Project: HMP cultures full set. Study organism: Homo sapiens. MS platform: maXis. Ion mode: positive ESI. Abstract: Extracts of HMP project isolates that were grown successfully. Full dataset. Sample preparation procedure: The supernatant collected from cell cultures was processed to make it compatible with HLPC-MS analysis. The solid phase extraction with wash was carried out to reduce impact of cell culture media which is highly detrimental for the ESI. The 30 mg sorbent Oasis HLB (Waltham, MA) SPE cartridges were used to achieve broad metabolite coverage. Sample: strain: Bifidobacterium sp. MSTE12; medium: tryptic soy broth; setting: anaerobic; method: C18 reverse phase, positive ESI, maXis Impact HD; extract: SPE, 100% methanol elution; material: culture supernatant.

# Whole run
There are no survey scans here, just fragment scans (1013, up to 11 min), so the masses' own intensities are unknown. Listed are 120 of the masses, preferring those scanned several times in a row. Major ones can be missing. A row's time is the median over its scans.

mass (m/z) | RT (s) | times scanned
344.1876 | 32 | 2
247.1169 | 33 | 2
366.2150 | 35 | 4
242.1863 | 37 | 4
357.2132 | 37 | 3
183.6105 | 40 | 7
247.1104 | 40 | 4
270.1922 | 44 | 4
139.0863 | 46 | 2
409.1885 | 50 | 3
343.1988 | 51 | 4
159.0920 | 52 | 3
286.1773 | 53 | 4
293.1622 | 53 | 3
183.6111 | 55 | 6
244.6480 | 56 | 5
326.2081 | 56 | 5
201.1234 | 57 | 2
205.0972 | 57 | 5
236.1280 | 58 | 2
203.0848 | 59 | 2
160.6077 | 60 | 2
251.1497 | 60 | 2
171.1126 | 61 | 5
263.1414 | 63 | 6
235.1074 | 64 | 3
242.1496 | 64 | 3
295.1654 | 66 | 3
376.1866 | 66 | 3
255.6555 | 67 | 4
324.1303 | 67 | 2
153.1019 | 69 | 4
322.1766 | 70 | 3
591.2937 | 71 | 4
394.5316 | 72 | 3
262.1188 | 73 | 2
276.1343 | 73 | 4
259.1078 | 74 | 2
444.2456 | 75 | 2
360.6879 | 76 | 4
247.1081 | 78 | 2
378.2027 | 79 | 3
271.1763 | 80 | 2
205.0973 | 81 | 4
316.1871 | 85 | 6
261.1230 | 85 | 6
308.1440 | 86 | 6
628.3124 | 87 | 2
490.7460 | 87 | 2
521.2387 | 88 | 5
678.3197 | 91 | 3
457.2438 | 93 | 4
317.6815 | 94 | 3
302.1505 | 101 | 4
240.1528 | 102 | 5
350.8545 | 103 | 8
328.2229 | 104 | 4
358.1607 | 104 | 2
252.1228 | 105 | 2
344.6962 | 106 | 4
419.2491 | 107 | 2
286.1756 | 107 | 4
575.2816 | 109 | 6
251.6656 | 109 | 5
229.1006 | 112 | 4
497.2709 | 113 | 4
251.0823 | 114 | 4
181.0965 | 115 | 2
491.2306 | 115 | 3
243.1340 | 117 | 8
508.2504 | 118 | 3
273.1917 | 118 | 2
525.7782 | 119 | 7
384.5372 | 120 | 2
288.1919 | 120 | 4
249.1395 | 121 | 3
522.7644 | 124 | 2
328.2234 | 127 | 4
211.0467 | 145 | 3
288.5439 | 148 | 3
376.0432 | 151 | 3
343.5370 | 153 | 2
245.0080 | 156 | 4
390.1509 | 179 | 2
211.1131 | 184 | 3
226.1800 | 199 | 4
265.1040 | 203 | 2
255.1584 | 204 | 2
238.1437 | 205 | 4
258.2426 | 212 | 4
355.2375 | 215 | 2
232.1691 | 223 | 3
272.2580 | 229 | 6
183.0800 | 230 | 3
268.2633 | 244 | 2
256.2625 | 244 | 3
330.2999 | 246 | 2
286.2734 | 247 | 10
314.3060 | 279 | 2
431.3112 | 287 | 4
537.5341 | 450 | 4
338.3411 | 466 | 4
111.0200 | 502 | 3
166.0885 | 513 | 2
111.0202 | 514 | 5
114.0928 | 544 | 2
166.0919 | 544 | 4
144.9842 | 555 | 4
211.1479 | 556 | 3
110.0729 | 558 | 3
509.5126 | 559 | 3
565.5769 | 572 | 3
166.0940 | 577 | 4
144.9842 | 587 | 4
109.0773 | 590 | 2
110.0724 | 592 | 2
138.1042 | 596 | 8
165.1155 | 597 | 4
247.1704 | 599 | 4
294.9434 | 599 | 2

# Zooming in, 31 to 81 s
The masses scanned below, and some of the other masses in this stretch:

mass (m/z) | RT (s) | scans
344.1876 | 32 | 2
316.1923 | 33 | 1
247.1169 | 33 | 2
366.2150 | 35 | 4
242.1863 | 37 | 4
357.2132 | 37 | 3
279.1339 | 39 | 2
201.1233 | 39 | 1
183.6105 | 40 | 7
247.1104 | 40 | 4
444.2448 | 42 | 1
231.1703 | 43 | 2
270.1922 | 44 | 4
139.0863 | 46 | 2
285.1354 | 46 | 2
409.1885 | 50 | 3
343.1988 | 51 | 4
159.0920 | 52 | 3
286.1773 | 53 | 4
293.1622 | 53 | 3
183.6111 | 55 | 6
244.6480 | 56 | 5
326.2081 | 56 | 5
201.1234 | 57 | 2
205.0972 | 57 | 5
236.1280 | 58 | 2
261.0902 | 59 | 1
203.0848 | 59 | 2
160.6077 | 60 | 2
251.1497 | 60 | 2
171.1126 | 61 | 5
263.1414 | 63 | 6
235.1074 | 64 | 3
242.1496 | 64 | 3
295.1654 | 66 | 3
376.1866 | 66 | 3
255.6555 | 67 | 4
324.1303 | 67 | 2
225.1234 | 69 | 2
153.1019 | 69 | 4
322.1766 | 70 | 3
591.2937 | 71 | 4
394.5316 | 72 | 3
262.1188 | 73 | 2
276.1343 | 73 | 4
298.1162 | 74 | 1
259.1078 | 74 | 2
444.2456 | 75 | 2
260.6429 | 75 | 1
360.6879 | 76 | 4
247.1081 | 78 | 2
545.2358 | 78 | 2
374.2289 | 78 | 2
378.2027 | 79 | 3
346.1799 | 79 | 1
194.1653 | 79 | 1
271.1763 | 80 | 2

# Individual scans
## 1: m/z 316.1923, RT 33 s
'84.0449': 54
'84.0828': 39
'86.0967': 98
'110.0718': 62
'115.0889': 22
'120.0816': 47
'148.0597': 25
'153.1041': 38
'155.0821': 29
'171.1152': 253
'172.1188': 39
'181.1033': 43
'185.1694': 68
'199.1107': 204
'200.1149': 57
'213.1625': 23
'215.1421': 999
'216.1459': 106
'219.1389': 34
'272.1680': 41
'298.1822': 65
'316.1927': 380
Ranked ion formulas (unconfirmed): C19H26NO3+ 0.81; C16H30NO3S+ 0.19. Top candidate: [M+H]+ of C19H25NO3. Under C19H26NO3+: assigned ions: 215.1421 C15H19O+, 199.1107 C14H15O+, 171.1152 C13H15+, 120.0816 C8H10N+, 86.0967 C5H12N+, 84.0449 C4H6NO+. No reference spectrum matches.

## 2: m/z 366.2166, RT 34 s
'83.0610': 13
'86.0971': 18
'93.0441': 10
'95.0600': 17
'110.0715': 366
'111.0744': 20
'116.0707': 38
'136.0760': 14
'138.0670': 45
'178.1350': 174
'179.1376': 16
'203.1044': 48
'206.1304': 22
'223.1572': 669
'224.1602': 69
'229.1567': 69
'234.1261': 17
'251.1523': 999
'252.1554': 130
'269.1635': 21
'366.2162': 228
Ion C17H28N5O4+, likely [M+H]+ of C17H27N5O4; structure open. (p = 0.95). Class: Carboxylic acids and derivatives.
Assigned peaks: m/z 110.0715 C5H8N3+; m/z 178.1350 C12H18O+•; m/z 223.1572 C13H21NO2+•; m/z 251.1523 C14H21NO3+•; m/z 366.2162 precursor

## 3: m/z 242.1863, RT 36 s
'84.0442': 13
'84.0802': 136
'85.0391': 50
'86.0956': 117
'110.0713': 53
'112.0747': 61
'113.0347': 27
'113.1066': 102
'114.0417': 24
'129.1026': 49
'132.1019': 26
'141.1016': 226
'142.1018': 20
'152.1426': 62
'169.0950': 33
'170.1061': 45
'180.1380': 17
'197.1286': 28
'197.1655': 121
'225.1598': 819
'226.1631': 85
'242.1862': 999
Ion C12H24N3O2+, likely [M+H]+ of C12H23N3O2; structure open. (p = 0.74).
Assigned peaks: m/z 84.0802 C5H10N+; m/z 85.0391 C3H5N2O+; m/z 86.0956 C5H12N+; m/z 110.0713 C5H8N3+; m/z 112.0747 C6H10NO+; m/z 113.1066 C6H13N2+; m/z 129.1026 C6H13N2O+; m/z 141.1016 C7H13N2O+; m/z 152.1426 C10H18N+ (C2H6N2O2 lost); m/z 197.1655 C11H21N2O+ (CH3NO lost); m/z 225.1598 C12H21N2O2+ (NH3 lost); m/z 242.1862 precursor
Candidates for C12H23N3O2 [M+H]+, with the chance of each: 3-(4-aminobutyl)-6-(2-methylpropyl)piperazine-2,5-dione, CC(C)CC1NC(=O)C(CCCCN)NC1=O (40%); 3-(4-aminobutyl)-6-[(2S)-butan-2-yl]piperazine-2,5-dione, CCC(C)C1NC(=O)C(CCCCN)NC1=O (in silico) (10%); not listed (50%)

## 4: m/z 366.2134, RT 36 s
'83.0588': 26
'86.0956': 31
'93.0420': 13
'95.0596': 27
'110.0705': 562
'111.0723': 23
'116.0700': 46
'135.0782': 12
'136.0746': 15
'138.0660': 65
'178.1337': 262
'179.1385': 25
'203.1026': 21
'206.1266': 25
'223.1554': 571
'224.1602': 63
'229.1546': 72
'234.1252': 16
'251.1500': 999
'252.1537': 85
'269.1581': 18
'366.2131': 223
Ion C17H28N5O4+, likely [M+H]+ of C17H27N5O4; structure open. (p = 1.00). Class: Carboxylic acids and derivatives.
Assigned peaks: m/z 110.0705 C5H8N3+; m/z 116.0700 C5H10NO2+; m/z 138.0660 C6H8N3O+; m/z 178.1337 C10H16N3+; m/z 223.1554 C11H19N4O+; m/z 229.1546 C11H21N2O3+; m/z 251.1500 C12H19N4O2+; m/z 366.2131 precursor
Candidates for C17H27N5O4 [M+H]+, with the chance of each: CC(C)CC(NC(=O)C(N)Cc1cnc[nH]1)C(=O)N1CCCC1C(=O)O (44%); CCC(C)C(NC(=O)C(N)Cc1cnc[nH]1)C(=O)N1CCCC1C(=O)O (16%); not listed (40%)

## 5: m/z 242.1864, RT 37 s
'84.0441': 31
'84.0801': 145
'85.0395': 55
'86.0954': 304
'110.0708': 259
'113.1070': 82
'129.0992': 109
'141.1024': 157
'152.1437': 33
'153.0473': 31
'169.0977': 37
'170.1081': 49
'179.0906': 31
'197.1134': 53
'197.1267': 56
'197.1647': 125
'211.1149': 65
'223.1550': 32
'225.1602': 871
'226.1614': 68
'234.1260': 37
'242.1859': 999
Ion C12H24N3O2+, likely [M+H]+ of C12H23N3O2; structure open. (p = 0.71).
Assigned peaks: m/z 84.0801 C5H10N+; m/z 85.0395 C3H5N2O+; m/z 86.0954 C5H12N+; m/z 110.0708 C5H8N3+; m/z 113.1070 C6H13N2+; m/z 141.1024 C7H13N2O+; m/z 169.0977 C8H13N2O2+ (C4H11N lost); m/z 197.1267 C10H17N2O2+ (C2H7N lost); m/z 197.1647 C11H21N2O+ (CH3NO lost); m/z 225.1602 C12H21N2O2+ (NH3 lost); m/z 242.1859 precursor
Candidates for C12H23N3O2 [M+H]+, with the chance of each: 3-(4-aminobutyl)-6-(2-methylpropyl)piperazine-2,5-dione, CC(C)CC1NC(=O)C(CCCCN)NC1=O (40%); 3-(4-aminobutyl)-6-[(2S)-butan-2-yl]piperazine-2,5-dione, CCC(C)C1NC(=O)C(CCCCN)NC1=O (in silico) (10%); not listed (50%)

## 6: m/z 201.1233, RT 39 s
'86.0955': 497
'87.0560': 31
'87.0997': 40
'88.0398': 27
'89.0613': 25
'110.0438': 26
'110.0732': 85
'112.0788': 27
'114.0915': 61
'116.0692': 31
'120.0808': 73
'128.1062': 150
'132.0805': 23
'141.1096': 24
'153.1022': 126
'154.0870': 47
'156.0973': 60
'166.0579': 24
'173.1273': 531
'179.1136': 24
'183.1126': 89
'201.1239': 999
Ion C9H17N2O3+, likely [M+H]+ of C9H16N2O3; structure open. (p = 0.91). Class: Carboxylic acids and derivatives.
Assigned peaks: m/z 86.0955 C5H12N+; m/z 87.0560 C3H7N2O+; m/z 88.0398 C3H6NO2+; m/z 114.0915 C6H12NO+ (C3H5NO2 lost); m/z 116.0692 C5H10NO2+ (C4H7NO lost); m/z 120.0808 C8H10N+; m/z 128.1062 C7H14NO+ (C2H3NO2 lost); m/z 153.1022 C8H13N2O+ (CH4O2 lost); m/z 154.0870 C8H12NO2+ (CH5NO lost); m/z 173.1273 C8H17N2O2+ (CO lost); m/z 183.1126 C9H15N2O2+ (H2O lost); m/z 201.1239 precursor

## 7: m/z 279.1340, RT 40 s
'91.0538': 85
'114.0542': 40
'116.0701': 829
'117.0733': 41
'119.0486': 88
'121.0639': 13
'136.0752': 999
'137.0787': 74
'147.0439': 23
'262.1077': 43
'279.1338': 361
[M+H]+, C14H18N2O4, NC(Cc1ccc(O)cc1)C(=O)N1CCCC1C(=O)O, tyrosyl-proline [level 2]. Belongs to Organic acids and derivatives / Carboxylic acids and derivatives.
Assigned peaks: m/z 91.0538 C7H7+ benzyl/tropylium; m/z 114.0542 C5H8NO2+; m/z 116.0701 C5H10NO2+; m/z 119.0486 C8H7O+; m/z 121.0639 C8H9O+; m/z 136.0752 C8H10NO+ tyrosine immonium; m/z 147.0439 C9H7O2+; m/z 262.1077 C14H16NO4+ (NH3 lost); m/z 279.1338 precursor

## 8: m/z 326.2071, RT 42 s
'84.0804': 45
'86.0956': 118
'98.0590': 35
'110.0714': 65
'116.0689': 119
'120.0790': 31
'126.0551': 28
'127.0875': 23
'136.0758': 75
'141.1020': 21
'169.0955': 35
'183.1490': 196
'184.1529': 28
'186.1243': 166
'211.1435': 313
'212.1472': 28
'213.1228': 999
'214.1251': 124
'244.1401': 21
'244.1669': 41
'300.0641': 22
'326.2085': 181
Ion C16H28N3O4+, likely [M+H]+ of C16H27N3O4; structure open. (p = 0.95). Class: Polypeptides.
Assigned peaks: m/z 84.0804 C5H10N+; m/z 86.0956 C5H12N+; m/z 110.0714 C5H8N3+; m/z 136.0758 C8H10NO+; m/z 183.1490 C10H19N2O+; m/z 211.1435 C11H19N2O2+; m/z 213.1228 C10H17N2O3+; m/z 326.2085 precursor
Candidates for C16H27N3O4 [M+H]+, with the chance of each: Ile-Pro-Pro, CCC(C)C(N)C(=O)N1CCCC1C(=O)N1CCCC1C(=O)O (47%); Leu-Pro-Pro, CC(C)CC(N)C(=O)N1CCCC1C(=O)N1CCCC1C(=O)O (32%); not listed (21%)

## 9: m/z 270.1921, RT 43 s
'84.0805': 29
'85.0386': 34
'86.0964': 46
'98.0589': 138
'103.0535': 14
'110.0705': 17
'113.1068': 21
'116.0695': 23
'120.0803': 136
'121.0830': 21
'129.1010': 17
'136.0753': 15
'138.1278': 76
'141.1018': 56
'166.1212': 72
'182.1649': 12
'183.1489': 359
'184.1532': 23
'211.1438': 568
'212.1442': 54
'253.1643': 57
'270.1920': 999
Ion C12H24N5O2+, likely [M+H]+ of C12H23N5O2; structure open. (p = 0.96). Class: Carboxylic acids and derivatives.
Assigned peaks: m/z 84.0805 C5H10N+; m/z 85.0386 C3H5N2O+; m/z 86.0964 C5H12N+; m/z 98.0589 C5H8NO+; m/z 116.0695 C5H10NO2+; m/z 120.0803 C8H10N+; m/z 138.1278 C9H16N+; m/z 141.1018 C7H13N2O+; m/z 166.1212 C10H16NO+; m/z 183.1489 C10H19N2O+ (C2H5N3O lost); m/z 211.1438 C11H19N2O2+ (CH5N3 lost); m/z 253.1643 C12H21N4O2+ (NH3 lost); m/z 270.1920 precursor
Candidates for C12H23N5O2 [M+H]+, with the chance of each: cyclo(L-Leu-Arg), CC(C)CC1NC(=O)C(CCCNC(=N)N)NC1=O (44%); CCC(C)C1NC(=O)C(CCCNC(=N)N)NC1=O (in silico) (7%); not listed (49%)

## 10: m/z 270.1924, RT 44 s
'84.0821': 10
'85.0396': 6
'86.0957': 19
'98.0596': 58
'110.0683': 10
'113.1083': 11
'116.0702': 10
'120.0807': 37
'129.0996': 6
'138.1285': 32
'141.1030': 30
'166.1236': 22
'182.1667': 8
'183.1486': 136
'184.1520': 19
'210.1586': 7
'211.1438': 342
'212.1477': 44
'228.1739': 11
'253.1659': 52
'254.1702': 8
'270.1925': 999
Ion C12H24N5O2+, likely [M+H]+ of C12H23N5O2; structure open. (p = 0.96). Class: Carboxylic acids and derivatives.
Assigned peaks: m/z 86.0957 C5H12N+; m/z 98.0596 C5H8NO+; m/z 120.0807 C8H10N+; m/z 138.1285 C9H16N+; m/z 141.1030 C7H13N2O+; m/z 183.1486 C10H19N2O+ (C2H5N3O lost); m/z 211.1438 C11H19N2O2+ (CH5N3 lost); m/z 253.1659 C12H21N4O2+ (NH3 lost); m/z 270.1925 precursor
Candidates for C12H23N5O2 [M+H]+, with the chance of each: cyclo(L-Leu-Arg), CC(C)CC1NC(=O)C(CCCNC(=N)N)NC1=O (44%); CCC(C)C1NC(=O)C(CCCNC(=N)N)NC1=O (in silico) (7%); not listed (49%)

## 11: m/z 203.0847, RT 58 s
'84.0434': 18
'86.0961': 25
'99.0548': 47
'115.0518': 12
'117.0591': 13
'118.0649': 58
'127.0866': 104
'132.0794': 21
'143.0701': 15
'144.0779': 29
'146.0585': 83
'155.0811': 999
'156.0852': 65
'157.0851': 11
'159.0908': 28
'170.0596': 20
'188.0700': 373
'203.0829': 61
Ion C8H15N2O2S+, likely [M+H]+ of C8H14N2O2S; structure open. (p = 0.99).
Assigned peaks: m/z 99.0548 C4H7N2O+; m/z 118.0649 C8H8N+; m/z 127.0866 C6H11N2O+ (C2H4OS lost); m/z 155.0811 C7H11N2O2+ (CH4S lost); m/z 203.0829 precursor

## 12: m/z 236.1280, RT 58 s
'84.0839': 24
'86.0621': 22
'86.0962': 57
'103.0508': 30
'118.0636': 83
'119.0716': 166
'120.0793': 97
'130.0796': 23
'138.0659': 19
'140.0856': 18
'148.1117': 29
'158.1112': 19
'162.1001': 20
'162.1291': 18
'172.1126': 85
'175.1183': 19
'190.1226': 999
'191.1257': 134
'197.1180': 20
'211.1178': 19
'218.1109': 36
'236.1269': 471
Ion C13H18NO3+, likely [M+H]+ of C13H17NO3; structure open. (p = 0.94). Class: Carboxylic acids and derivatives.
Assigned peaks: m/z 86.0962 C5H12N+; m/z 118.0636 C8H8N+; m/z 119.0716 C8H9N+•; m/z 120.0793 C8H10N+; m/z 172.1126 C12H14N+ (CH2O2 + H2O lost); m/z 190.1226 C12H16NO+ (CH2O2 lost); m/z 236.1269 precursor
Candidates for C13H17NO3 [M+H]+, with the chance of each: CC(=O)C(C)NC(Cc1ccccc1)C(=O)O (in silico) (19%); not listed (81%)

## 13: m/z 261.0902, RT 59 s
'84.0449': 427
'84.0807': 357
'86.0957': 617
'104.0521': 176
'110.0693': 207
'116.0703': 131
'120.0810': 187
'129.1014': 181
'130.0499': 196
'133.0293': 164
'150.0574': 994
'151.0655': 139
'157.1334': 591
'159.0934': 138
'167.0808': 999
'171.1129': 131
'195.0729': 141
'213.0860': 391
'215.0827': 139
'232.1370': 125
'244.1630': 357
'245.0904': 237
Ion C10H17N2O4S+, likely [M+H]+ of C10H16N2O4S; structure open. (p = 0.93). Class: Carboxylic acids and derivatives.
Assigned peaks: m/z 84.0449 C4H6NO+; m/z 84.0807 C5H10N+; m/z 86.0957 C5H12N+; m/z 104.0521 C4H10NS+; m/z 116.0703 C5H10NO2+; m/z 120.0810 C8H10N+; m/z 129.1014 C6H13N2O+; m/z 130.0499 C5H8NO3+; m/z 150.0574 C5H12NO2S+; m/z 157.1334 C8H17N2O+; m/z 159.0934 C7H15N2S+; m/z 167.0808 C8H11N2O2+ (C2H6O2S lost); m/z 171.1129 C8H15N2O2+ (C2H2O2S lost); m/z 213.0860 C9H13N2O4+ (CH4S lost); m/z 215.0827 C9H15N2O2S+ (CH2O2 lost)
Candidates for C10H16N2O4S [M+H]+, with the chance of each: PyroGlu-Met, CSCCC(NC(=O)C1CCC(=O)N1)C(=O)O (24%); not listed (76%)

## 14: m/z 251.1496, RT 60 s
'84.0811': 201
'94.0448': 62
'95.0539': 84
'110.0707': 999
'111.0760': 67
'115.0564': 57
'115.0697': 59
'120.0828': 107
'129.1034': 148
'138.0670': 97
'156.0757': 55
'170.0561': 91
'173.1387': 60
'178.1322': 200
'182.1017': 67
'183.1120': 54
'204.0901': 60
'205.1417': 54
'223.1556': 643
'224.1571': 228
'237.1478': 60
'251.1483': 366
Ion formula probably C12H19N4O2+. (p = 0.84). Class: Carboxylic acids and derivatives.
Assigned peaks: m/z 84.0811 C5H10N+; m/z 110.0707 C5H8N3+; m/z 156.0757 C6H10N3O2+ (C6H9N lost); m/z 178.1322 C10H16N3+ (C2H3NO2 lost); m/z 183.1120 C9H15N2O2+ (C3H4N2 lost); m/z 223.1556 C11H19N4O+ (CO lost); m/z 251.1483 precursor

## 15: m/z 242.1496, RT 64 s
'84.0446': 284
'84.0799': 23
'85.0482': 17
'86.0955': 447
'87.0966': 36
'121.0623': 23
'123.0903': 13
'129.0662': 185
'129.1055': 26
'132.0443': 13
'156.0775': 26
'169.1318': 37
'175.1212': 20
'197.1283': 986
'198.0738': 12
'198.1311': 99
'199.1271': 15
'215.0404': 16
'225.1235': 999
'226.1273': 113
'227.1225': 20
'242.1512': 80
Tentatively CC(C)CC1NC(=O)C(CCC(N)=O)NC1=O or a related isomer (C11H19N3O3, [M+H]+). (p = 0.62). Class: Carboxylic acids and derivatives.
Assigned peaks: m/z 84.0446 C4H6NO+; m/z 86.0955 C5H12N+; m/z 129.0662 C5H9N2O2+; m/z 197.1283 C10H17N2O2+ (CH3NO lost); m/z 225.1235 C11H17N2O3+ (NH3 lost); m/z 242.1512 precursor

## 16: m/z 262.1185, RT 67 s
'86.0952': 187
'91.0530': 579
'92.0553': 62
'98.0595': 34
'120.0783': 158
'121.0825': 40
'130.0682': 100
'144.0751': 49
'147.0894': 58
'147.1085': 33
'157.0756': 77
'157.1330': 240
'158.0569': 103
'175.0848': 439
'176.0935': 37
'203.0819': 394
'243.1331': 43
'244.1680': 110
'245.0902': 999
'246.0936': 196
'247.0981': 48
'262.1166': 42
Ion C13H16N3O3+, likely [M+H]+ of C13H15N3O3; structure open. (p = 0.83).
Assigned peaks: m/z 86.0952 C5H12N+; m/z 91.0530 C7H7+; m/z 144.0751 C5H10N3O2+; m/z 157.0756 C10H9N2+; m/z 175.0848 C10H11N2O+ (C3H5NO2 lost); m/z 203.0819 C11H11N2O2+ (C2H5NO lost); m/z 245.0902 C13H13N2O3+ (NH3 lost); m/z 262.1166 precursor
Candidates for C13H15N3O3 [M+H]+, with the chance of each: 2-[(2S,5S)-5-benzyl-3,6-dioxopiperazin-2-yl]acetamide, NC(=O)CC1NC(=O)C(Cc2ccccc2)NC1=O (in silico) (21%); not listed (79%)

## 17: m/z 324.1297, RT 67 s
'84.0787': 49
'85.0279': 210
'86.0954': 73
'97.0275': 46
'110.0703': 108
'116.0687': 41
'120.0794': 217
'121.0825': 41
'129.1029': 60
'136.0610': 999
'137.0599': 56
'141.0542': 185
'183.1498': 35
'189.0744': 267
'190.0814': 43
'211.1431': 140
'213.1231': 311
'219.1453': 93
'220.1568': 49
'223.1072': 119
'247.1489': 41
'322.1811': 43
Ion C13H18N5O5+, likely [M+H]+ of C13H17N5O5; structure open. (p = 0.92). Class: Purine nucleosides.
Assigned peaks: m/z 85.0279 C4H5O2+; m/z 86.0954 C5H12N+; m/z 97.0275 C5H5O2+; m/z 110.0703 C5H8N3+; m/z 120.0794 C8H10N+; m/z 129.1029 C6H13N2O+; m/z 137.0599 C8H9O2+; m/z 141.0542 C7H9O3+; m/z 189.0744 C8H13O5+; m/z 190.0814 C6H12N3O4+; m/z 213.1231 C10H17N2O3+; m/z 223.1072 C11H15N2O3+
Candidates for C13H17N5O5 [M+H]+, with the chance of each: CCC(=O)OC1C(O)C(CO)OC1n1cnc2c(N)ncnc21 (17%); CCOC1OC2C(CO)OC(n3cnc4c(N)ncnc43)C2O1 (12%); not listed (71%)

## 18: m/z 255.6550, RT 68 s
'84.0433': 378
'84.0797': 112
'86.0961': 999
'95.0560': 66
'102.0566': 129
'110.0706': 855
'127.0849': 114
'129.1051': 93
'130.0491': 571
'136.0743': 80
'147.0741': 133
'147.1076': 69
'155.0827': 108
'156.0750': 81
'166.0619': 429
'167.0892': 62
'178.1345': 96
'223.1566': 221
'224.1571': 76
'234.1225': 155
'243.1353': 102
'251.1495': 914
Formula: undetermined. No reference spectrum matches.

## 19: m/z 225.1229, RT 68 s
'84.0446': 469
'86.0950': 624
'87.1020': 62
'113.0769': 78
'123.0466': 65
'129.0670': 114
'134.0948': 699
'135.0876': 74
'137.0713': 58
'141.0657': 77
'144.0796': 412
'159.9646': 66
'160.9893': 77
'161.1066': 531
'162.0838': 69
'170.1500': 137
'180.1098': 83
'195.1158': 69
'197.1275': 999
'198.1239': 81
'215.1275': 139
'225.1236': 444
Elutes with scan 15, and the two masses fit one molecule, C11H19N3O3, as [M+H]+ there and [M+H-NH3]+ here. The ion is then C11H17N2O3+.
Assigned peaks: m/z 84.0446 C4H6NO+; m/z 86.0950 C5H12N+; m/z 134.0948 C9H12N+ (C2H5NO3 lost); m/z 137.0713 C7H9N2O+ (C4H8O2 lost); m/z 141.0657 C6H9N2O2+ (C5H8O lost); m/z 144.0796 C10H10N+; m/z 161.1066 C10H13N2+ (CH2O2 + H2O lost); m/z 197.1275 C10H17N2O2+ (CO lost); m/z 225.1236 precursor
Candidates for C11H18N2O4 [M+H-H2O]+, with the chance of each: Pyroglutamylleucine, CC(C)CC(NC(=O)C1CCC(=O)N1)C(=O)O (17%); CC(C)CC1NC(=O)C(CCC(=O)O)NC1=O (6%); 3-(5-butan-2-yl-3,6-dioxopiperazin-2-yl)propanoic acid, CCC(C)C1NC(=O)C(CCC(=O)O)NC1=O (4%); not listed (73%)

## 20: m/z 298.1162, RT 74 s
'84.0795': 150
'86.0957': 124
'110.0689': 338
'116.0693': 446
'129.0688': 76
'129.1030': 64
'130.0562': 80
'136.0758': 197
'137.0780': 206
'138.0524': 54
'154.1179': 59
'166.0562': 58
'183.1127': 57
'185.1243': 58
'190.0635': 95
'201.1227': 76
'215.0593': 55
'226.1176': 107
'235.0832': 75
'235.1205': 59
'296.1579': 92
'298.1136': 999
Ion formula C14H17N3NaO3+; adduct and structure open. (p = 0.97). Class: Carboxylic acids and derivatives. This ion alone may not settle the call.
Assigned peaks: m/z 84.0795 C5H10N+; m/z 86.0957 C5H12N+; m/z 110.0689 C3H9N3Na+; m/z 116.0693 C5H10NO2+; m/z 129.0688 C10H9+; m/z 129.1030 C6H13N2O+; m/z 136.0758 C8H10NO+; m/z 138.0524 C5H9NNaO2+; m/z 190.0635 C12H9NNa+; m/z 226.1176 C10H16N3O3+ (C4HNa lost); m/z 235.0832 C13H12N2NaO+ (CH5NO2 lost); m/z 298.1136 precursor

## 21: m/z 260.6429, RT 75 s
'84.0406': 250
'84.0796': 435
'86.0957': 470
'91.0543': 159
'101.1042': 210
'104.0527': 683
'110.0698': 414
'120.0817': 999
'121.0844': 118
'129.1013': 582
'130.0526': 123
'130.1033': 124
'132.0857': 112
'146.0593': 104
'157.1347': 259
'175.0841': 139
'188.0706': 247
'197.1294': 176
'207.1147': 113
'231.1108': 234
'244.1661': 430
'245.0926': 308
Formula: undetermined. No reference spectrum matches.

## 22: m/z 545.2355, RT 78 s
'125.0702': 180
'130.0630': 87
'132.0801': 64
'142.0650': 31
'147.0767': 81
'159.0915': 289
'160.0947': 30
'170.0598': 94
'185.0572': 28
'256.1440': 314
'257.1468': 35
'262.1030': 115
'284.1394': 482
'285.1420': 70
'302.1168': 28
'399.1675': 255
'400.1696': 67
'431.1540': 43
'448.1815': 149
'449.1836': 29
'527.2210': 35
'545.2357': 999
Ion C25H33N6O8+, likely [M+H]+ of C25H32N6O8; structure open. (p = 1.00). Class: Polypeptides.
Assigned peaks: m/z 125.0702 C6H9N2O+; m/z 132.0801 C9H10N+; m/z 142.0650 C10H8N+; m/z 147.0767 C5H11N2O3+; m/z 159.0915 C10H11N2+; m/z 170.0598 C11H8NO+; m/z 185.0572 C8H5N6+; m/z 256.1440 C15H18N3O+; m/z 262.1030 C9H16N3O6+; m/z 284.1394 C16H18N3O2+; m/z 302.1168 C20H16NO2+; m/z 431.1540 C20H23N4O7+; m/z 448.1815 C20H26N5O7+ (C5H7NO lost); m/z 527.2210 C25H31N6O7+ (H2O lost); m/z 545.2357 precursor
Candidates for C25H32N6O8 [M+H]+, with the chance of each: NC(=O)CCC(NC(=O)C(CC(=O)O)NC(=O)C(Cc1c[nH]c2ccccc12)NC(=O)C1CCCN1)C(=O)O (in silico) (21%); not listed (79%)

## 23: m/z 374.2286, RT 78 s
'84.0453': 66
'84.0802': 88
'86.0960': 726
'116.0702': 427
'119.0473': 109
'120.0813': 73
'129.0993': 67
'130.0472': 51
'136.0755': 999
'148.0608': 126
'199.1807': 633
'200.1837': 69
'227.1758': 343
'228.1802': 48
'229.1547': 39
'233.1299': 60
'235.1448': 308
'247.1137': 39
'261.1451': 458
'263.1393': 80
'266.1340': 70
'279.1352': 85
Ion C17H32N3O6+, likely [M+H]+ of C17H31N3O6; structure open. (p = 0.98).
Assigned peaks: m/z 84.0453 C4H6NO+; m/z 84.0802 C5H10N+; m/z 86.0960 C5H12N+; m/z 116.0702 C5H10NO2+; m/z 119.0473 C6H5N3+•; m/z 120.0813 C8H10N+; m/z 136.0755 C8H10NO+; m/z 148.0608 C5H10NO4+; m/z 199.1807 C11H23N2O+; m/z 227.1758 C12H23N2O2+; m/z 261.1451 C11H21N2O5+; m/z 263.1393 C14H19N2O3+; m/z 266.1340 C9H20N3O6+; m/z 279.1352 C14H19N2O4+
Candidates for C17H31N3O6 [M+H]+, with the chance of each: Leu-Leu-Glu, CC(C)CC(N)C(=O)NC(CC(C)C)C(=O)NC(CCC(=O)O)C(=O)O (9%); Leu-Ile-Glu, CCC(C)C(NC(=O)C(N)CC(C)C)C(=O)NC(CCC(=O)O)C(=O)O (6%); Ile-Leu-Glu, CCC(C)C(N)C(=O)NC(CC(C)C)C(=O)NC(CCC(=O)O)C(=O)O (5%); Ile-Ile-Glu, CCC(C)C(N)C(=O)NC(C(=O)NC(CCC(=O)O)C(=O)O)C(C)CC (4%); not listed (76%)

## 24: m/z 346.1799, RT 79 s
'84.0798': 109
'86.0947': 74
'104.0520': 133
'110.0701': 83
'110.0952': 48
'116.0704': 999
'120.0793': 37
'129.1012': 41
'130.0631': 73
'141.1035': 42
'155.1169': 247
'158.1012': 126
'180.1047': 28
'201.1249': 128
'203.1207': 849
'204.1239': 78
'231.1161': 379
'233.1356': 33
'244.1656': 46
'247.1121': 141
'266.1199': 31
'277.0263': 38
Tentatively Val-Met-Pro, CSCCC(NC(=O)C(N)C(C)C)C(=O)N1CCCC1C(=O)O or a related isomer (C15H27N3O4S, [M+H]+). (p = 0.62). Class: Carboxylic acids and derivatives.
Assigned peaks: m/z 84.0798 C5H10N+; m/z 104.0520 C4H10NS+; m/z 110.0701 C5H8N3+; m/z 110.0952 C7H12N+; m/z 116.0704 C5H10NO2+; m/z 129.1012 C6H13N2O+; m/z 155.1169 C8H15N2O+; m/z 201.1249 C12H15N3+•; m/z 203.1207 C9H19N2OS+; m/z 231.1161 C10H19N2O2S+; m/z 244.1656 C11H22N3O3+; m/z 247.1121 C10H19N2O3S+ (C5H9NO lost)

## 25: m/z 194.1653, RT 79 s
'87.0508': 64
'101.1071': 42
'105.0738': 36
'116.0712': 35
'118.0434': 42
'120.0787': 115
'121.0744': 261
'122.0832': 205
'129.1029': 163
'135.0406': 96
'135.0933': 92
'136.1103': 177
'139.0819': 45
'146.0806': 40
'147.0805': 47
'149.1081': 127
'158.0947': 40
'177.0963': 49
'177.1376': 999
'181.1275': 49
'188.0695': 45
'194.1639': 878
Ion C11H20N3+, likely [M+H]+ of C11H19N3; structure open. (p = 0.91).
Assigned peaks: m/z 101.1071 C5H13N2+ (C6H7N lost); m/z 122.0832 C7H10N2+•; m/z 149.1081 C9H13N2+ (C2H7N lost); m/z 177.1376 C11H17N2+ (NH3 lost); m/z 194.1639 precursor

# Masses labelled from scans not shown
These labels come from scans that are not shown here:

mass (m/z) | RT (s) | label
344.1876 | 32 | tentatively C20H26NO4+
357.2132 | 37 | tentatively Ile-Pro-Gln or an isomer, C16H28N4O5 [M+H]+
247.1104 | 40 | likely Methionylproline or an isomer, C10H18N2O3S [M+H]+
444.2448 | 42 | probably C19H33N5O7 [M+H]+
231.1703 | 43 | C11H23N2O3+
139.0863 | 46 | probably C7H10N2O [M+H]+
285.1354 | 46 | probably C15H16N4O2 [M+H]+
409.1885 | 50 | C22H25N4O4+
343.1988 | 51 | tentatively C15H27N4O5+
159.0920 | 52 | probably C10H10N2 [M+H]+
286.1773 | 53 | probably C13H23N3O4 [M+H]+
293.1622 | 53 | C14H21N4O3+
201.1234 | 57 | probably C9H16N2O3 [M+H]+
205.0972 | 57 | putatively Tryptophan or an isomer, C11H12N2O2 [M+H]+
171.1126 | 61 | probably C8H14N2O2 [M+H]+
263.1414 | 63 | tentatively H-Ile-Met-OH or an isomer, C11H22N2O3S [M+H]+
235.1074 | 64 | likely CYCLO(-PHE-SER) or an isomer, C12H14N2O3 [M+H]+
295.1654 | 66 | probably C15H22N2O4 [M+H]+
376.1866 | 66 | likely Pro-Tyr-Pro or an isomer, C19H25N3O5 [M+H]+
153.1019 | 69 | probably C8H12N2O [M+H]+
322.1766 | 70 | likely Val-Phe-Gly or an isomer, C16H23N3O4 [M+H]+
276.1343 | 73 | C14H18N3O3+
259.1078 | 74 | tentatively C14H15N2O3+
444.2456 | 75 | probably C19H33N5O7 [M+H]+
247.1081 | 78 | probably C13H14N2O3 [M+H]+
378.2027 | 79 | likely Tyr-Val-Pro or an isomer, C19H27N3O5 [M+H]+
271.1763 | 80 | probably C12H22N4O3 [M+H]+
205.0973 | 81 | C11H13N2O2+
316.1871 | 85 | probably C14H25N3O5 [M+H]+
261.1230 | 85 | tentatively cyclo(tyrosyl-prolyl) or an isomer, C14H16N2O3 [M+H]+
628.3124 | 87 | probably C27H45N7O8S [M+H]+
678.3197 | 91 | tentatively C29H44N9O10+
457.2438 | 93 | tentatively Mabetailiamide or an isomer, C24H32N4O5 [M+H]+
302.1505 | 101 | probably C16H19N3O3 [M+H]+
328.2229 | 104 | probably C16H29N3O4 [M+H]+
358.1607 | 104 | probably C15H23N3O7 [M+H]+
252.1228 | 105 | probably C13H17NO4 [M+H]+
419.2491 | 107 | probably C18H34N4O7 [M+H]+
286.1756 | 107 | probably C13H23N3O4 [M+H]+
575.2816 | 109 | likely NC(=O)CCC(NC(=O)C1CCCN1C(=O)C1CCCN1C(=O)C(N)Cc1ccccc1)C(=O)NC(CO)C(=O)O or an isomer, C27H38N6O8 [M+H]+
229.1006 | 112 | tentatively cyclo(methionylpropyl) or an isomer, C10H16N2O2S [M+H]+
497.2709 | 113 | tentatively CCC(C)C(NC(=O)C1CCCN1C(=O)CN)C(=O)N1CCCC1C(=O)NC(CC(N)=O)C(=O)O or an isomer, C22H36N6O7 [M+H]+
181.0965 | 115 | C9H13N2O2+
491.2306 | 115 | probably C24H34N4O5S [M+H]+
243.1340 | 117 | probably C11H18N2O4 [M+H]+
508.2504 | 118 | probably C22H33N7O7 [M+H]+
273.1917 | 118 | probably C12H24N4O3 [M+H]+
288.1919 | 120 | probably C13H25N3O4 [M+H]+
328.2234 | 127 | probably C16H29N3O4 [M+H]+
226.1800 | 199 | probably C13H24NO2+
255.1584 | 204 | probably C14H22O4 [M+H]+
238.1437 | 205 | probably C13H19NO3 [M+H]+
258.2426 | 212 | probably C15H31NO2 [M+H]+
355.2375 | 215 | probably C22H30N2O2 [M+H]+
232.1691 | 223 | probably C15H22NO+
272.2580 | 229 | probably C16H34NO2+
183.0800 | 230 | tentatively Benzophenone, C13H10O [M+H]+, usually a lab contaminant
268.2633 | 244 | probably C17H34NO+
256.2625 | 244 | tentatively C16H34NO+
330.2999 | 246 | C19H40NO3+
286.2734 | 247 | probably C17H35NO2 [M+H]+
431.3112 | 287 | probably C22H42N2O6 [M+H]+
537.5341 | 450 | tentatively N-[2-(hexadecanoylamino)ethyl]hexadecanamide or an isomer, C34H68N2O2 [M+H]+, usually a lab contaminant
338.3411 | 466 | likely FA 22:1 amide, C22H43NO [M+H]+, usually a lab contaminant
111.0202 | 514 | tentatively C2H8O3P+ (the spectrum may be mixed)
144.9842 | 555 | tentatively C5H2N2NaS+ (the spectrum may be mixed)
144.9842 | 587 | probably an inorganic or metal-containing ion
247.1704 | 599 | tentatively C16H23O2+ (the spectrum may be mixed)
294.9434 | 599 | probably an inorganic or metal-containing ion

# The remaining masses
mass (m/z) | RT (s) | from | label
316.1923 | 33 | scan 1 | unassigned
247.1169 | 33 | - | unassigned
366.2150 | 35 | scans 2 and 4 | probably C17H27N5O4 [M+H]+
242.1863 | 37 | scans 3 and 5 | probably C12H23N3O2 [M+H]+
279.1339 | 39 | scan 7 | putatively tyrosyl-proline, C14H18N2O4 [M+H]+
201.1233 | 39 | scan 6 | probably C9H16N2O3 [M+H]+
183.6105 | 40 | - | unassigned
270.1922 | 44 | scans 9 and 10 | probably C12H23N5O2 [M+H]+
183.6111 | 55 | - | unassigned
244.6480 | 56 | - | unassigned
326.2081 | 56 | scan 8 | probably C16H27N3O4 [M+H]+
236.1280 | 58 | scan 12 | probably C13H17NO3 [M+H]+
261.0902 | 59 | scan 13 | probably C10H16N2O4S [M+H]+
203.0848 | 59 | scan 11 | probably C8H14N2O2S [M+H]+
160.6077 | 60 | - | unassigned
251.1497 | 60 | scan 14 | tentatively C12H19N4O2+
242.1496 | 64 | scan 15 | tentatively CC(C)CC1NC(=O)C(CCC(N)=O)NC1=O or an isomer, C11H19N3O3 [M+H]+
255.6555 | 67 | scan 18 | unassigned
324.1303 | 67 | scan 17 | probably C13H17N5O5 [M+H]+
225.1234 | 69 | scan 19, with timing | probably [M+H-NH3]+ of the molecule that gives 242.1496 (tentatively CC(C)CC1NC(=O)C(CCC(N)=O)NC1=O or an isomer)
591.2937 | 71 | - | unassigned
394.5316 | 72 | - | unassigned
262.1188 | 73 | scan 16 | probably C13H15N3O3 [M+H]+
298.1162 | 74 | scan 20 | probably C14H17N3NaO3+
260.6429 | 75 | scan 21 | unassigned
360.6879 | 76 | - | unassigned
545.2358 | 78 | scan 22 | probably C25H32N6O8 [M+H]+
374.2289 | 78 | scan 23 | probably C17H31N3O6 [M+H]+
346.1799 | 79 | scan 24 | tentatively Val-Met-Pro or an isomer, C15H27N3O4S [M+H]+
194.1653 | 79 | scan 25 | probably C11H19N3 [M+H]+
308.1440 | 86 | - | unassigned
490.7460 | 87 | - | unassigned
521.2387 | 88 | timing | probably [2M+H]+ of the molecule that gives 261.1230 (tentatively cyclo(tyrosyl-prolyl) or an isomer)
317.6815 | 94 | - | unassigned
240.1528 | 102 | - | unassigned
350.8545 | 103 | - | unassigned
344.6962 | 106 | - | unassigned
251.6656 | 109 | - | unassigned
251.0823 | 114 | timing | probably [M+Na]+ of the molecule that gives 229.1006 (tentatively cyclo(methionylpropyl) or an isomer)
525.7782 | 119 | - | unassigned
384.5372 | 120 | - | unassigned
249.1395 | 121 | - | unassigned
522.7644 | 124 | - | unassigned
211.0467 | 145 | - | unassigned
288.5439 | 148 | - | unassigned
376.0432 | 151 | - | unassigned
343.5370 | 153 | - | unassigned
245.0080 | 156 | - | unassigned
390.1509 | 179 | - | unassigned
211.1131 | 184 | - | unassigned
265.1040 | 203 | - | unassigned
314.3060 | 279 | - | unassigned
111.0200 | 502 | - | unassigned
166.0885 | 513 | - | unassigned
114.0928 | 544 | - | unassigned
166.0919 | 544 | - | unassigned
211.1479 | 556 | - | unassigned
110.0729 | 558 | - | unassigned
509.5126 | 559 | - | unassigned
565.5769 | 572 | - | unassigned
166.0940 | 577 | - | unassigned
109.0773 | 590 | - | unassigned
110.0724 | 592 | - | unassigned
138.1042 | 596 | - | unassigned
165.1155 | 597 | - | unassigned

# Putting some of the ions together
- At 64 s, 2 masses probably come from one molecule, tentatively CC(C)CC1NC(=O)C(CCC(N)=O)NC1=O or an isomer (C11H19N3O3): 242.1496 [M+H]+ and 225.1234 [M+H-NH3]+.
- At 85 s, 2 masses probably come from one molecule, tentatively cyclo(tyrosyl-prolyl) or an isomer (C14H16N2O3): 261.1230 [M+H]+ and 521.2387 [2M+H]+.
- At 112 s, 2 masses probably come from one molecule, tentatively cyclo(methionylpropyl) or an isomer (C10H16N2O2S): 229.1006 [M+H]+ and 251.0823 [M+Na]+.